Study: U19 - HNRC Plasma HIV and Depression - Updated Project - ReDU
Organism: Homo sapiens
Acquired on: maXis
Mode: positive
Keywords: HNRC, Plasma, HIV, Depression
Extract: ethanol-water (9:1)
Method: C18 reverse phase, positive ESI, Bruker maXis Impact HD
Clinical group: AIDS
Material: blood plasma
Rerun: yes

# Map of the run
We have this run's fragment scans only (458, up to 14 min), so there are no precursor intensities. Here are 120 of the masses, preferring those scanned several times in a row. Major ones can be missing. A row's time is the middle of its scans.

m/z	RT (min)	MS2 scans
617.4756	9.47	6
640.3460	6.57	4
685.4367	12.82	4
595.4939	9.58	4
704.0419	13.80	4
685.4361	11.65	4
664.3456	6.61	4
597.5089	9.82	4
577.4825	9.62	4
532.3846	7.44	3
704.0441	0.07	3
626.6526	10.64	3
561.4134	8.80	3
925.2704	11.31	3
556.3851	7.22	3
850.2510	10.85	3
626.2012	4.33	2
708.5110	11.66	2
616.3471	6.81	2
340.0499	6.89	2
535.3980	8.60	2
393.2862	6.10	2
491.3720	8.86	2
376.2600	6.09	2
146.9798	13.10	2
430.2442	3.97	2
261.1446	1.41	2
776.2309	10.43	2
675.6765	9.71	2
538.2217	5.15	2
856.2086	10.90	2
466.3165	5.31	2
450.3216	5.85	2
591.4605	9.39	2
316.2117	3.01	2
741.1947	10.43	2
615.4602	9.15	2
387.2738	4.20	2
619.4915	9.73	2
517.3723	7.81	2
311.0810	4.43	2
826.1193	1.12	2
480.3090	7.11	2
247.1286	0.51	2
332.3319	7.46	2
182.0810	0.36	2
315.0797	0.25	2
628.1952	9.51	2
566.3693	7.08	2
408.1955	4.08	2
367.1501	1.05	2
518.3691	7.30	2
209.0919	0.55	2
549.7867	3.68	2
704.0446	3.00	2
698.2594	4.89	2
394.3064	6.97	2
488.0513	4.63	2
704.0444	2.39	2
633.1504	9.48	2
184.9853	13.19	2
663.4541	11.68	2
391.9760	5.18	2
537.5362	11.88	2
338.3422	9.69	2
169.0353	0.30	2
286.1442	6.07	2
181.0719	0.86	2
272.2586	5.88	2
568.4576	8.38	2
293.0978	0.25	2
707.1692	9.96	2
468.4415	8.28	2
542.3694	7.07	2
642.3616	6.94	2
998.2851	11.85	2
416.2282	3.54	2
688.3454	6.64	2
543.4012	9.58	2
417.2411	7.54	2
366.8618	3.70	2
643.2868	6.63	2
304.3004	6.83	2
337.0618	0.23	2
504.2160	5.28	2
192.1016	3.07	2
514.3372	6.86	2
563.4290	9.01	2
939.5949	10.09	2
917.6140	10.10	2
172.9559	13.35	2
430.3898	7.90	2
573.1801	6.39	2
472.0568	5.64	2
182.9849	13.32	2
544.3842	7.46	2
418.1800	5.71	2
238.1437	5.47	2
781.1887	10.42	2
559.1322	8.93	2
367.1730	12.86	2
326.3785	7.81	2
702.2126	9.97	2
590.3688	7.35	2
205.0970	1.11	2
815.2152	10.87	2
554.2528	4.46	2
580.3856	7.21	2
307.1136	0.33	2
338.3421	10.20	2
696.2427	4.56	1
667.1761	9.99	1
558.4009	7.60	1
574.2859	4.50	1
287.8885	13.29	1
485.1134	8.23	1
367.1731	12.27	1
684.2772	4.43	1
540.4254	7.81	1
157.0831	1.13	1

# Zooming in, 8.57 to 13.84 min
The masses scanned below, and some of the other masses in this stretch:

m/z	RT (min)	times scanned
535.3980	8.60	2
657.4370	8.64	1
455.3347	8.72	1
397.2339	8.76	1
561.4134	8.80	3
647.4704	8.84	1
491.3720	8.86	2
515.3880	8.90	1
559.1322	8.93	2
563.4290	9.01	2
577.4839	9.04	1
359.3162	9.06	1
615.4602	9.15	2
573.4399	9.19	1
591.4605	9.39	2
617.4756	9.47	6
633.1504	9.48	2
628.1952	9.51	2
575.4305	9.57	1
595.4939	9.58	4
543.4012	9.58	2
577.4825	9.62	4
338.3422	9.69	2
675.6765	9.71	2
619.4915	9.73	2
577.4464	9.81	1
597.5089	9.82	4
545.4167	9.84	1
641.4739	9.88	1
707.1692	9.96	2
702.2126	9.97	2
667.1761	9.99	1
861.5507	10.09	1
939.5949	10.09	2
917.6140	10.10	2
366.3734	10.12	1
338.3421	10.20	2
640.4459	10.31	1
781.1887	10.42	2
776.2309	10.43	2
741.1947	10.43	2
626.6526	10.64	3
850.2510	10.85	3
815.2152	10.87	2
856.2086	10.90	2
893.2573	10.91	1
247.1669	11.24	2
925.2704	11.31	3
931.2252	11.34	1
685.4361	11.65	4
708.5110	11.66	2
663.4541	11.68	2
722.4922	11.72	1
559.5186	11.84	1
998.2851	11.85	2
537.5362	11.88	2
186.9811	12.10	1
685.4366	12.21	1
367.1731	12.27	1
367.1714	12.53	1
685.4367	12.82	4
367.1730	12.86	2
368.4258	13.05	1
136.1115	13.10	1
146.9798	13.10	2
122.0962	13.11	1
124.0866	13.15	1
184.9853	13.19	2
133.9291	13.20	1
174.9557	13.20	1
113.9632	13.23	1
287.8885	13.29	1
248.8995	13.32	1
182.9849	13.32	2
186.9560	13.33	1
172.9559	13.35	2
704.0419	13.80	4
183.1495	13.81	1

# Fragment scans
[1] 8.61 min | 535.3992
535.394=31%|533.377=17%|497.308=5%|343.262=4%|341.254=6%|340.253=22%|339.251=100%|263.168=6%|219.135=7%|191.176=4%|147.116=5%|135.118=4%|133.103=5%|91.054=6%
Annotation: By mass alone: 147.116 C11H15+, 91.054 C7H7+.

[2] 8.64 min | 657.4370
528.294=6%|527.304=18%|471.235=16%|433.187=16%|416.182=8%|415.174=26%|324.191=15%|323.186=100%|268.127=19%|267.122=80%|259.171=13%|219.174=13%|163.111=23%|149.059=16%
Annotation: [M+H]+ of C39H60O8; best candidate, uncertain: CC(C)(C)c1cc(CCC(=O)OCC(CO)(CO)COC(=O)CCc2cc(C(C)(C)C)c(O)c(C(C)(C)C)c2)cc(C(C)(C)C)c1O. Confidence 0.65. Class: Benzene and substituted derivatives.
Assigned peaks: m/z 471.235 C27H35O7+ (loss of C12H26O) | m/z 433.187 C23H29O8+ | m/z 415.174 C23H27O7+ | m/z 323.186 C18H27O5+ | m/z 267.122 C14H19O5+ | m/z 219.174 C15H23O+ | m/z 163.111 C11H15O+ | m/z 149.059 C9H9O2+
Ranked candidates for C39H60O8 [M+H]+: CC(C)(C)c1cc(CCC(=O)OCC(CO)(CO)COC(=O)CCc2cc(C(C)(C)C)c(O)c(C(C)(C)C)c2)cc(C(C)(C)C)c1O, p=0.65 | CC(C)(C)c1cc(CCC(=O)OCC(C)(COC(=O)CCc2cc(C(C)(C)C)c(O)c(C(C)(C)C)c2)C(O)O)cc(C(C)(C)C)c1O, p=0.07 | other, p=0.28

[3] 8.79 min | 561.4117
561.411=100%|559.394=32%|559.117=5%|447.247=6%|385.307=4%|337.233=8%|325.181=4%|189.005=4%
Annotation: Ion formula probably C34H57O6+. This scan alone may not settle the call.

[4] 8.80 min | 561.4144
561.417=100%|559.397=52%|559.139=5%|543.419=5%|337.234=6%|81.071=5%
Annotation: Ion formula probably C34H57O6+. This scan alone may not settle the call.

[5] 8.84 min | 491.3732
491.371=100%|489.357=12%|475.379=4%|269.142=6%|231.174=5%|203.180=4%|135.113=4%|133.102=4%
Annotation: Ion formula probably C30H51O5+.

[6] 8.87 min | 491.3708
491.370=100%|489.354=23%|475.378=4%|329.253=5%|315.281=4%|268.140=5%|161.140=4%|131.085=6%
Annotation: Ion formula probably C30H51O5+. This scan alone may not settle the call.

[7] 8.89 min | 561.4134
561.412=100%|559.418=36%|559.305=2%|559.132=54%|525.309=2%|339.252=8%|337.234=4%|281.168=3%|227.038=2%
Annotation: Ion formula probably C34H57O6+. This scan alone may not settle the call.

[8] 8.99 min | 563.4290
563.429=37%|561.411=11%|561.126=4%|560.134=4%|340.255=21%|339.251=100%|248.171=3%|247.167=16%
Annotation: Ion formula probably C32H60NaO6+. Confidence 0.59.
Assigned peaks: m/z 563.429 C32H60NaO6+ (precursor) | m/z 247.167 C14H24NaO2+

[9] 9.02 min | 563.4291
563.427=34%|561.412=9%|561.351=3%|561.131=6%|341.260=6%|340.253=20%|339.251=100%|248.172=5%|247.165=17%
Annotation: Ion formula probably C32H60NaO6+. Confidence 0.59.
Assigned peaks: m/z 563.427 C32H60NaO6+ (precursor) | m/z 247.165 C14H24NaO2+

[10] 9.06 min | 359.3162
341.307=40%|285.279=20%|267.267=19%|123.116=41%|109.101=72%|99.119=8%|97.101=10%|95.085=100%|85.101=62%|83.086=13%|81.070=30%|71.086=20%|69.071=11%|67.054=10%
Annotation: Level 3: C21H42O4 | [M+H]+ | MG 18:0 or isomer. Compound class: monoacylglycerol.
Assigned peaks: m/z 285.279 C18H37O2+ (loss of C3H6O2) | m/z 267.267 C18H35O+ (loss of C3H8O3) | m/z 123.116 C9H15+ | m/z 109.101 C8H13+ | m/z 97.101 C7H13+ | m/z 95.085 C7H11+ | m/z 85.101 C6H13+ | m/z 83.086 C6H11+ | m/z 81.070 C6H9+ | m/z 71.086 C5H11+ | m/z 69.071 C5H9+ | m/z 67.054 C5H7+

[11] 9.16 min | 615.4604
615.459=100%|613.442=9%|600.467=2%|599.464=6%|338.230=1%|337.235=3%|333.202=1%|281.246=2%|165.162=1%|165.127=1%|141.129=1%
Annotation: C36H64NaO6+; most likely C36H64O6 as [M+Na]+. No structure assigned.

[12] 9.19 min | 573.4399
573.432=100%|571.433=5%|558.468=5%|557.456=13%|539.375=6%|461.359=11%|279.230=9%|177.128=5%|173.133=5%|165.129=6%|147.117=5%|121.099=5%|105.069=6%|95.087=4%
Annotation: By mass alone: 173.133 C13H17+, 147.117 C11H15+, 105.069 C8H9+.

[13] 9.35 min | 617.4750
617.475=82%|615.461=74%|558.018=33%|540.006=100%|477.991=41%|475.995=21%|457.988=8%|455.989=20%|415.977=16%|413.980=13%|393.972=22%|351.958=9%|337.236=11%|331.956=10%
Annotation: Ion formula probably C36H66NaO6+. This scan alone may not settle the call. Some main peaks are unassigned, so the spectrum may be mixed.

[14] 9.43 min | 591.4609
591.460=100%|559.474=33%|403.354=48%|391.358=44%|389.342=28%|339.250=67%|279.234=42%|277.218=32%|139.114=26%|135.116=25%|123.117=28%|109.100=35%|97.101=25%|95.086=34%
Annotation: Ion formula probably C36H63O6+. Confidence 0.52.
Assigned peaks: m/z 591.460 C36H63O6+ (precursor) | m/z 403.354 C27H47O2+ (loss of C9H16O4) | m/z 391.358 C26H47O2+ | m/z 389.342 C26H45O2+ | m/z 135.116 C10H15+ | m/z 123.117 C9H15+ | m/z 109.100 C8H13+ | m/z 97.101 C7H13+ | m/z 95.086 C7H11+

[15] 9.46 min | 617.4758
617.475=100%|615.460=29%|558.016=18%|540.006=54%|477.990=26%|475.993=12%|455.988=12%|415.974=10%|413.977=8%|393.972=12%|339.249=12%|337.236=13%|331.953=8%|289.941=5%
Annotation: Ion formula probably C36H66NaO6+. This scan alone may not settle the call.

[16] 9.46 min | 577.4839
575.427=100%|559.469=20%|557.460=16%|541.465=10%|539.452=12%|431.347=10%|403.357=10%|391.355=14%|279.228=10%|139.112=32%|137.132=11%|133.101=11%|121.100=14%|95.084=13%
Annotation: Ion formula probably C36H65O5+.

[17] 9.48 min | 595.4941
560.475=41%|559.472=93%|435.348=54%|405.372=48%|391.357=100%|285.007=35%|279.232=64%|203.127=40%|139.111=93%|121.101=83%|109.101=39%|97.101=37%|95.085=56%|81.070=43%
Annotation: Ion formula probably C36H67O6+. Confidence 0.89.
Assigned peaks: m/z 559.472 C36H63O4+ (loss of 2 H2O) | m/z 435.348 C27H47O4+ (loss of C9H20O2) | m/z 405.372 C27H49O2+ (loss of C9H18O4) | m/z 391.357 C26H47O2+ | m/z 279.232 C18H31O2+ | m/z 203.127 C10H19O4+ | m/z 139.111 C9H15O+ | m/z 121.101 C9H13+ | m/z 109.101 C8H13+ | m/z 97.101 C7H13+ | m/z 95.085 C7H11+ | m/z 81.070 C6H9+
Ranked candidates for C36H66O6 [M+H]+: 13,24-dioxohexatriacontanedioic acid, O=C(O)CCCCCCCCCCCC(=O)CCCCCCCCCCC(=O)CCCCCCCCCCCC(=O)O, p=0.04 | CCCCCCC(O)CC=CCCCCCCC(C(=O)O)C(=CCCCCCCCCO)CCCCCCCC(=O)O, p=0.03 | other, p=0.93

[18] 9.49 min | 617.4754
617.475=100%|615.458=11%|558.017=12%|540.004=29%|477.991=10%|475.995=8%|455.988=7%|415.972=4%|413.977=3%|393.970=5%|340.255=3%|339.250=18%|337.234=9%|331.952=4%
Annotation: Ion formula probably C36H66NaO6+. This scan alone may not settle the call.

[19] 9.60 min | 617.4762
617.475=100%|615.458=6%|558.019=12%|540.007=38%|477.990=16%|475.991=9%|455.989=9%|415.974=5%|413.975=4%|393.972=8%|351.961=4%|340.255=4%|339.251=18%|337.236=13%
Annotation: Ion formula probably C36H66NaO6+. This scan alone may not settle the call.

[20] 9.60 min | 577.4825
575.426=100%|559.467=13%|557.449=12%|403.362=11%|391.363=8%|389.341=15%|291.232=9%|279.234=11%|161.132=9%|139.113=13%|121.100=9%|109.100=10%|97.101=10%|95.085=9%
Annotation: Ion formula C36H65O5+; adduct and structure open. This scan alone may not settle the call. Some main peaks are unassigned, so the spectrum may be mixed.

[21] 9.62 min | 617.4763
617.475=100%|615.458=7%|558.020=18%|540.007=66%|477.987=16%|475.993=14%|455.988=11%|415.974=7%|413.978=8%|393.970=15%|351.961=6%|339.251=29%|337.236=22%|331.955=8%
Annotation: Ion formula probably C36H66NaO6+. This scan alone may not settle the call.

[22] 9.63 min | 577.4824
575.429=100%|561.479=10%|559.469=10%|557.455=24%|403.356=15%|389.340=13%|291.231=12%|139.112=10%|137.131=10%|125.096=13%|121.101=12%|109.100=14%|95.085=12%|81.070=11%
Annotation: Ion formula C36H65O5+; adduct and structure open. This scan alone may not settle the call.

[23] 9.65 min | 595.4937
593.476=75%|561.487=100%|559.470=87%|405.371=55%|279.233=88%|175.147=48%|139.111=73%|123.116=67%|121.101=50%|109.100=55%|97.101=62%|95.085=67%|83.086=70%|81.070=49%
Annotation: Ion formula probably C36H67O6+. Confidence 0.70.
Assigned peaks: m/z 559.470 C36H63O4+ (loss of 2 H2O) | m/z 405.371 C27H49O2+ (loss of C9H18O4) | m/z 175.147 C13H19+ | m/z 139.111 C9H15O+ | m/z 123.116 C9H15+ | m/z 121.101 C9H13+ | m/z 109.100 C8H13+ | m/z 97.101 C7H13+ | m/z 95.085 C7H11+ | m/z 83.086 C6H11+ | m/z 81.070 C6H9+

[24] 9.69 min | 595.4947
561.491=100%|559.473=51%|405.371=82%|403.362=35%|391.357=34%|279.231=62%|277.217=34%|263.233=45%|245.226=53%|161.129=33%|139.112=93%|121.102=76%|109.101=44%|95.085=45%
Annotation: Ion formula probably C36H67O6+. Confidence 0.88.
Assigned peaks: m/z 559.473 C36H63O4+ (loss of 2 H2O) | m/z 405.371 C27H49O2+ (loss of C9H18O4) | m/z 391.357 C26H47O2+ | m/z 279.231 C18H31O2+ | m/z 245.226 C18H29+ | m/z 139.112 C9H15O+ | m/z 121.102 C9H13+ | m/z 109.101 C8H13+ | m/z 95.085 C7H11+

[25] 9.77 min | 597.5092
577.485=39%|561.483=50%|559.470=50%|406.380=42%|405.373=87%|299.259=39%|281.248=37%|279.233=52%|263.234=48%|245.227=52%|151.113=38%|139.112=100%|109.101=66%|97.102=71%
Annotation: Ion formula probably C36H69O6+. This scan alone may not settle the call. Confidence 0.89.
Assigned peaks: m/z 405.373 C27H49O2+ (loss of C9H20O4) | m/z 281.248 C18H33O2+ | m/z 245.227 C18H29+ | m/z 139.112 C9H15O+ | m/z 109.101 C8H13+ | m/z 97.102 C7H13+

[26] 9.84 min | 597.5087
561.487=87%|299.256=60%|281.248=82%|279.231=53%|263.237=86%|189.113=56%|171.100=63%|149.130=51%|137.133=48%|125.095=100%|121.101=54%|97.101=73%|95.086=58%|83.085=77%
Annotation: Ion formula probably C36H69O6+. This scan alone may not settle the call. Confidence 0.89.
Assigned peaks: m/z 561.487 C36H65O4+ (loss of 2 H2O) | m/z 299.256 C18H35O3+ | m/z 281.248 C18H33O2+ | m/z 279.231 C18H31O2+ | m/z 263.237 C18H31O+ | m/z 189.113 C9H17O4+ | m/z 137.133 C10H17+ | m/z 125.095 C8H13O+ | m/z 121.101 C9H13+ | m/z 97.101 C7H13+ | m/z 95.086 C7H11+ | m/z 83.085 C6H11+

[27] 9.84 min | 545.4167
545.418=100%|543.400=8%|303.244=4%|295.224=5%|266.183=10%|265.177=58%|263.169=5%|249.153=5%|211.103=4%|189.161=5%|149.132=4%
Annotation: Ion formula probably C32H58NaO5+. Confidence 0.69.
Assigned peaks: m/z 545.418 C32H58NaO5+ (precursor) | m/z 295.224 C16H32NaO3+ | m/z 265.177 C14H26NaO3+ | m/z 149.132 C11H17+

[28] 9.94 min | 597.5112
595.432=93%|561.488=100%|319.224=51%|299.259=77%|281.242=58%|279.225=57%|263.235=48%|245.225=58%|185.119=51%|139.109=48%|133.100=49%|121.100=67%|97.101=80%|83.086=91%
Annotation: Ion formula probably C36H69O6+. This scan alone may not settle the call.

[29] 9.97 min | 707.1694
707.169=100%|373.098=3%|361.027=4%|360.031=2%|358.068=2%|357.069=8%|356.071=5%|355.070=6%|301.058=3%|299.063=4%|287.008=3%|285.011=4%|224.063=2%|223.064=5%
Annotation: Likely siloxane background ion. This scan alone may not settle the call. Confidence 0.93.

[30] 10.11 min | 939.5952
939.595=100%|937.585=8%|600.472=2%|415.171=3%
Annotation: Ion formula probably C49H89NaO13P+. This scan alone may not settle the call.

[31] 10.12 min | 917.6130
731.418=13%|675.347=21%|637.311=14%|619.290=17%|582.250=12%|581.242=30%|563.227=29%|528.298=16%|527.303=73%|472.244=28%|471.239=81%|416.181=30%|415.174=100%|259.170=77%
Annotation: Likely the lipid PI 40:3 (C49H89O13P, [M+H]+). Another ion of the same compound would help confirm this. Confidence 0.73.
Assigned peaks: m/z 675.347 C33H56O12P+ | m/z 619.290 C29H48O12P+ | m/z 563.227 C25H40O12P+ | m/z 471.239 C27H35O7+ | m/z 415.174 C23H27O7+ | m/z 259.170 C17H23O2+

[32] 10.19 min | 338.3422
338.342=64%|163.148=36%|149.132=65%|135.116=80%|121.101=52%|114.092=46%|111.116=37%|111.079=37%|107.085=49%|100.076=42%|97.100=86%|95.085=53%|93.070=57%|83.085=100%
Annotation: C22H44NO+; most likely C22H43NO as [M+H]+. No structure assigned. Confidence 0.96. Class: Fatty Acyls.
Assigned peaks: m/z 338.342 C22H44NO+ (precursor) | m/z 163.148 C12H19+ | m/z 149.132 C11H17+ | m/z 135.116 C10H15+ | m/z 121.101 C9H13+ | m/z 114.092 C6H12NO+ | m/z 111.116 C8H15+ | m/z 107.085 C8H11+ | m/z 100.076 C5H10NO+ | m/z 97.100 C7H13+ | m/z 95.085 C7H11+ | m/z 93.070 C7H9+ | m/z 83.085 C6H11+

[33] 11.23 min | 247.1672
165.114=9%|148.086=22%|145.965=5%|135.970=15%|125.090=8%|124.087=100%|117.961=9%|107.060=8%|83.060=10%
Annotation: Ion formula probably C12H19N6+. Confidence 0.74.
Assigned peaks: m/z 165.114 C8H13N4+ (loss of C4H6N2) | m/z 148.086 C8H10N3+ (loss of C4H9N3) | m/z 124.087 C6H10N3+ (loss of C6H9N3) | m/z 107.060 C6H7N2+ (loss of C6H12N4) | m/z 83.060 C4H7N2+ (loss of C8H12N4)

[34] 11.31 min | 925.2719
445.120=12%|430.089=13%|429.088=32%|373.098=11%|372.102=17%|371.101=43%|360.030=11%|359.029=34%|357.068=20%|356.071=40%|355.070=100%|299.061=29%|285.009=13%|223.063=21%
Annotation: Likely siloxane background ion. Confidence 0.95.

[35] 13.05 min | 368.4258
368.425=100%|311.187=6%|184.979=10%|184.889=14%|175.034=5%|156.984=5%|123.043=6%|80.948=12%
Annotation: Ion formula probably C25H54N+.

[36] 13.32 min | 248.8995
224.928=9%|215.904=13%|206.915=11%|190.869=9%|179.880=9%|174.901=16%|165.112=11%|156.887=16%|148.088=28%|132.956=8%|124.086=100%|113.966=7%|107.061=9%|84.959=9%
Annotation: Likely inorganic or metal-containing ion. This scan alone may not settle the call. Confidence 0.59.

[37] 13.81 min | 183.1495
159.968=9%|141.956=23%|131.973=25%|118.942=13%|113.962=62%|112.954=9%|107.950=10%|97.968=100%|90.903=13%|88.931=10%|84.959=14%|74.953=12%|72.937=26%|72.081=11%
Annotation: Likely inorganic or metal-containing ion. Confidence 0.80.

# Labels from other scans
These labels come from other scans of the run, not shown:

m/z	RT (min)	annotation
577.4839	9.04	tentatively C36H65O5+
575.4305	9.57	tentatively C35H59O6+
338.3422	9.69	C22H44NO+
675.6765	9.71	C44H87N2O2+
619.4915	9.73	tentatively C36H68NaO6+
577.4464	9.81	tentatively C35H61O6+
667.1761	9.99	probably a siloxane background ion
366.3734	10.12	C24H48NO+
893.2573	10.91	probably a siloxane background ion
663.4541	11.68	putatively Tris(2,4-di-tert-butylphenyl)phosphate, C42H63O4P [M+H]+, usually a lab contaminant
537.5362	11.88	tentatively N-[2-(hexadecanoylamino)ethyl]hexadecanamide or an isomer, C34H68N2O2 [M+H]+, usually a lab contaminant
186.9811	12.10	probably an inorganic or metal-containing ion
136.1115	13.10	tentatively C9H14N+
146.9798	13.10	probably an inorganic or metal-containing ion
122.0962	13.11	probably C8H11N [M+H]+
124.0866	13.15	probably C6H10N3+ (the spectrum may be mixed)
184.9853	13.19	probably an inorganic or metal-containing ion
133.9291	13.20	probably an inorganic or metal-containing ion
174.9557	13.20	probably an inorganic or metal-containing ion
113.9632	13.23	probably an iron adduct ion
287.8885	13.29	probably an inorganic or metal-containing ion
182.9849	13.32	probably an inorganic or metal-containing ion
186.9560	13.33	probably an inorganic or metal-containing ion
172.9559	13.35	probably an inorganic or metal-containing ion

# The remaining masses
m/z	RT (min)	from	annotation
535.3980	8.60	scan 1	unlabelled
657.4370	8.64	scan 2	tentatively CC(C)(C)c1cc(CCC(=O)OCC(CO)(CO)COC(=O)CCc2cc(C(C)(C)C)c(O)c(C(C)(C)C)c2)cc(C(C)(C)C)c1O, C39H60O8 [M+H]+, usually a lab contaminant
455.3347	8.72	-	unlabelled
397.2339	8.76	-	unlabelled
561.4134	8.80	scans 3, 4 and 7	tentatively C34H57O6+
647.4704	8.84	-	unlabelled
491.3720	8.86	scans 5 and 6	tentatively C30H51O5+
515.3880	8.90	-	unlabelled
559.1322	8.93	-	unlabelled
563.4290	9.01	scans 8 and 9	tentatively C32H60NaO6+
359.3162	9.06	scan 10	tentatively MG 18:0 or an isomer, C21H42O4 [M+H]+
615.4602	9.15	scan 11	probably C36H64O6 [M+Na]+
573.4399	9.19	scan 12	unlabelled
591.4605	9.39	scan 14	tentatively C36H63O6+
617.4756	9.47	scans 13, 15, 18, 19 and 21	tentatively C36H66NaO6+ (the spectrum may be mixed)
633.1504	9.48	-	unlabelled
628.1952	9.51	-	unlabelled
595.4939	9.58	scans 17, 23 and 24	tentatively C36H67O6+
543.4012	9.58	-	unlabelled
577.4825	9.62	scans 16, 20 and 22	tentatively C36H65O5+
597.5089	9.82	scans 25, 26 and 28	tentatively C36H69O6+
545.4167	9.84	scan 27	tentatively C32H58NaO5+
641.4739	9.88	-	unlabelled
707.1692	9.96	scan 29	probably a siloxane background ion
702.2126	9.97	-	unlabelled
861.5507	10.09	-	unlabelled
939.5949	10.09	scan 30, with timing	probably [M+Na]+ of the molecule that gives 917.6140 (likely PI 40:3)
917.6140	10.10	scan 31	likely PI 40:3, C49H89O13P [M+H]+
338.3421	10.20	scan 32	probably C22H43NO [M+H]+
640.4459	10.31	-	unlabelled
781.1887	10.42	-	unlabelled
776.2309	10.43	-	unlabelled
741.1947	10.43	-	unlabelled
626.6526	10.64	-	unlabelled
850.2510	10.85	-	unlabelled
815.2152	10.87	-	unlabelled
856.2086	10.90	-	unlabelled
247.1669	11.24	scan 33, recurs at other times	tentatively C12H19N6+ (perhaps background, or a peak's tail)
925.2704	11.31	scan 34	probably a siloxane background ion
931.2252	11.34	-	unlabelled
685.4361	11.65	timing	probably [M+Na]+ of the molecule that gives 663.4541 (putatively Tris(2,4-di-tert-butylphenyl)phosphate), usually a lab contaminant
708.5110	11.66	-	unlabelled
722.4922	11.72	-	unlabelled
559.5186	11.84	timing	probably [M+Na]+ of the molecule that gives 537.5362 (tentatively N-[2-(hexadecanoylamino)ethyl]hexadecanamide or an isomer), usually a lab contaminant
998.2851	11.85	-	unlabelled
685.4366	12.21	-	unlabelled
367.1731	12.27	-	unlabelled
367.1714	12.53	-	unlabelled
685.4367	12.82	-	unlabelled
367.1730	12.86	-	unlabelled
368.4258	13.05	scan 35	tentatively C25H54N+
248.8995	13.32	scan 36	probably an inorganic or metal-containing ion
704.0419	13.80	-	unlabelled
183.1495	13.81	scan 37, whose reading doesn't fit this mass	unlabelled

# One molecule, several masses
- At 10.10 min, 2 masses probably come from one molecule, likely PI 40:3 (C49H89O13P): 917.6140 [M+H]+ and 939.5949 [M+Na]+.
- At 11.68 min, 2 masses probably come from one molecule, putatively Tris(2,4-di-tert-butylphenyl)phosphate (C42H63O4P), usually a lab contaminant: 663.4541 [M+H]+ and 685.4361 [M+Na]+.
- At 11.88 min, 2 masses probably come from one molecule, tentatively N-[2-(hexadecanoylamino)ethyl]hexadecanamide or an isomer (C34H68N2O2), usually a lab contaminant: 537.5362 [M+H]+ and 559.5186 [M+Na]+.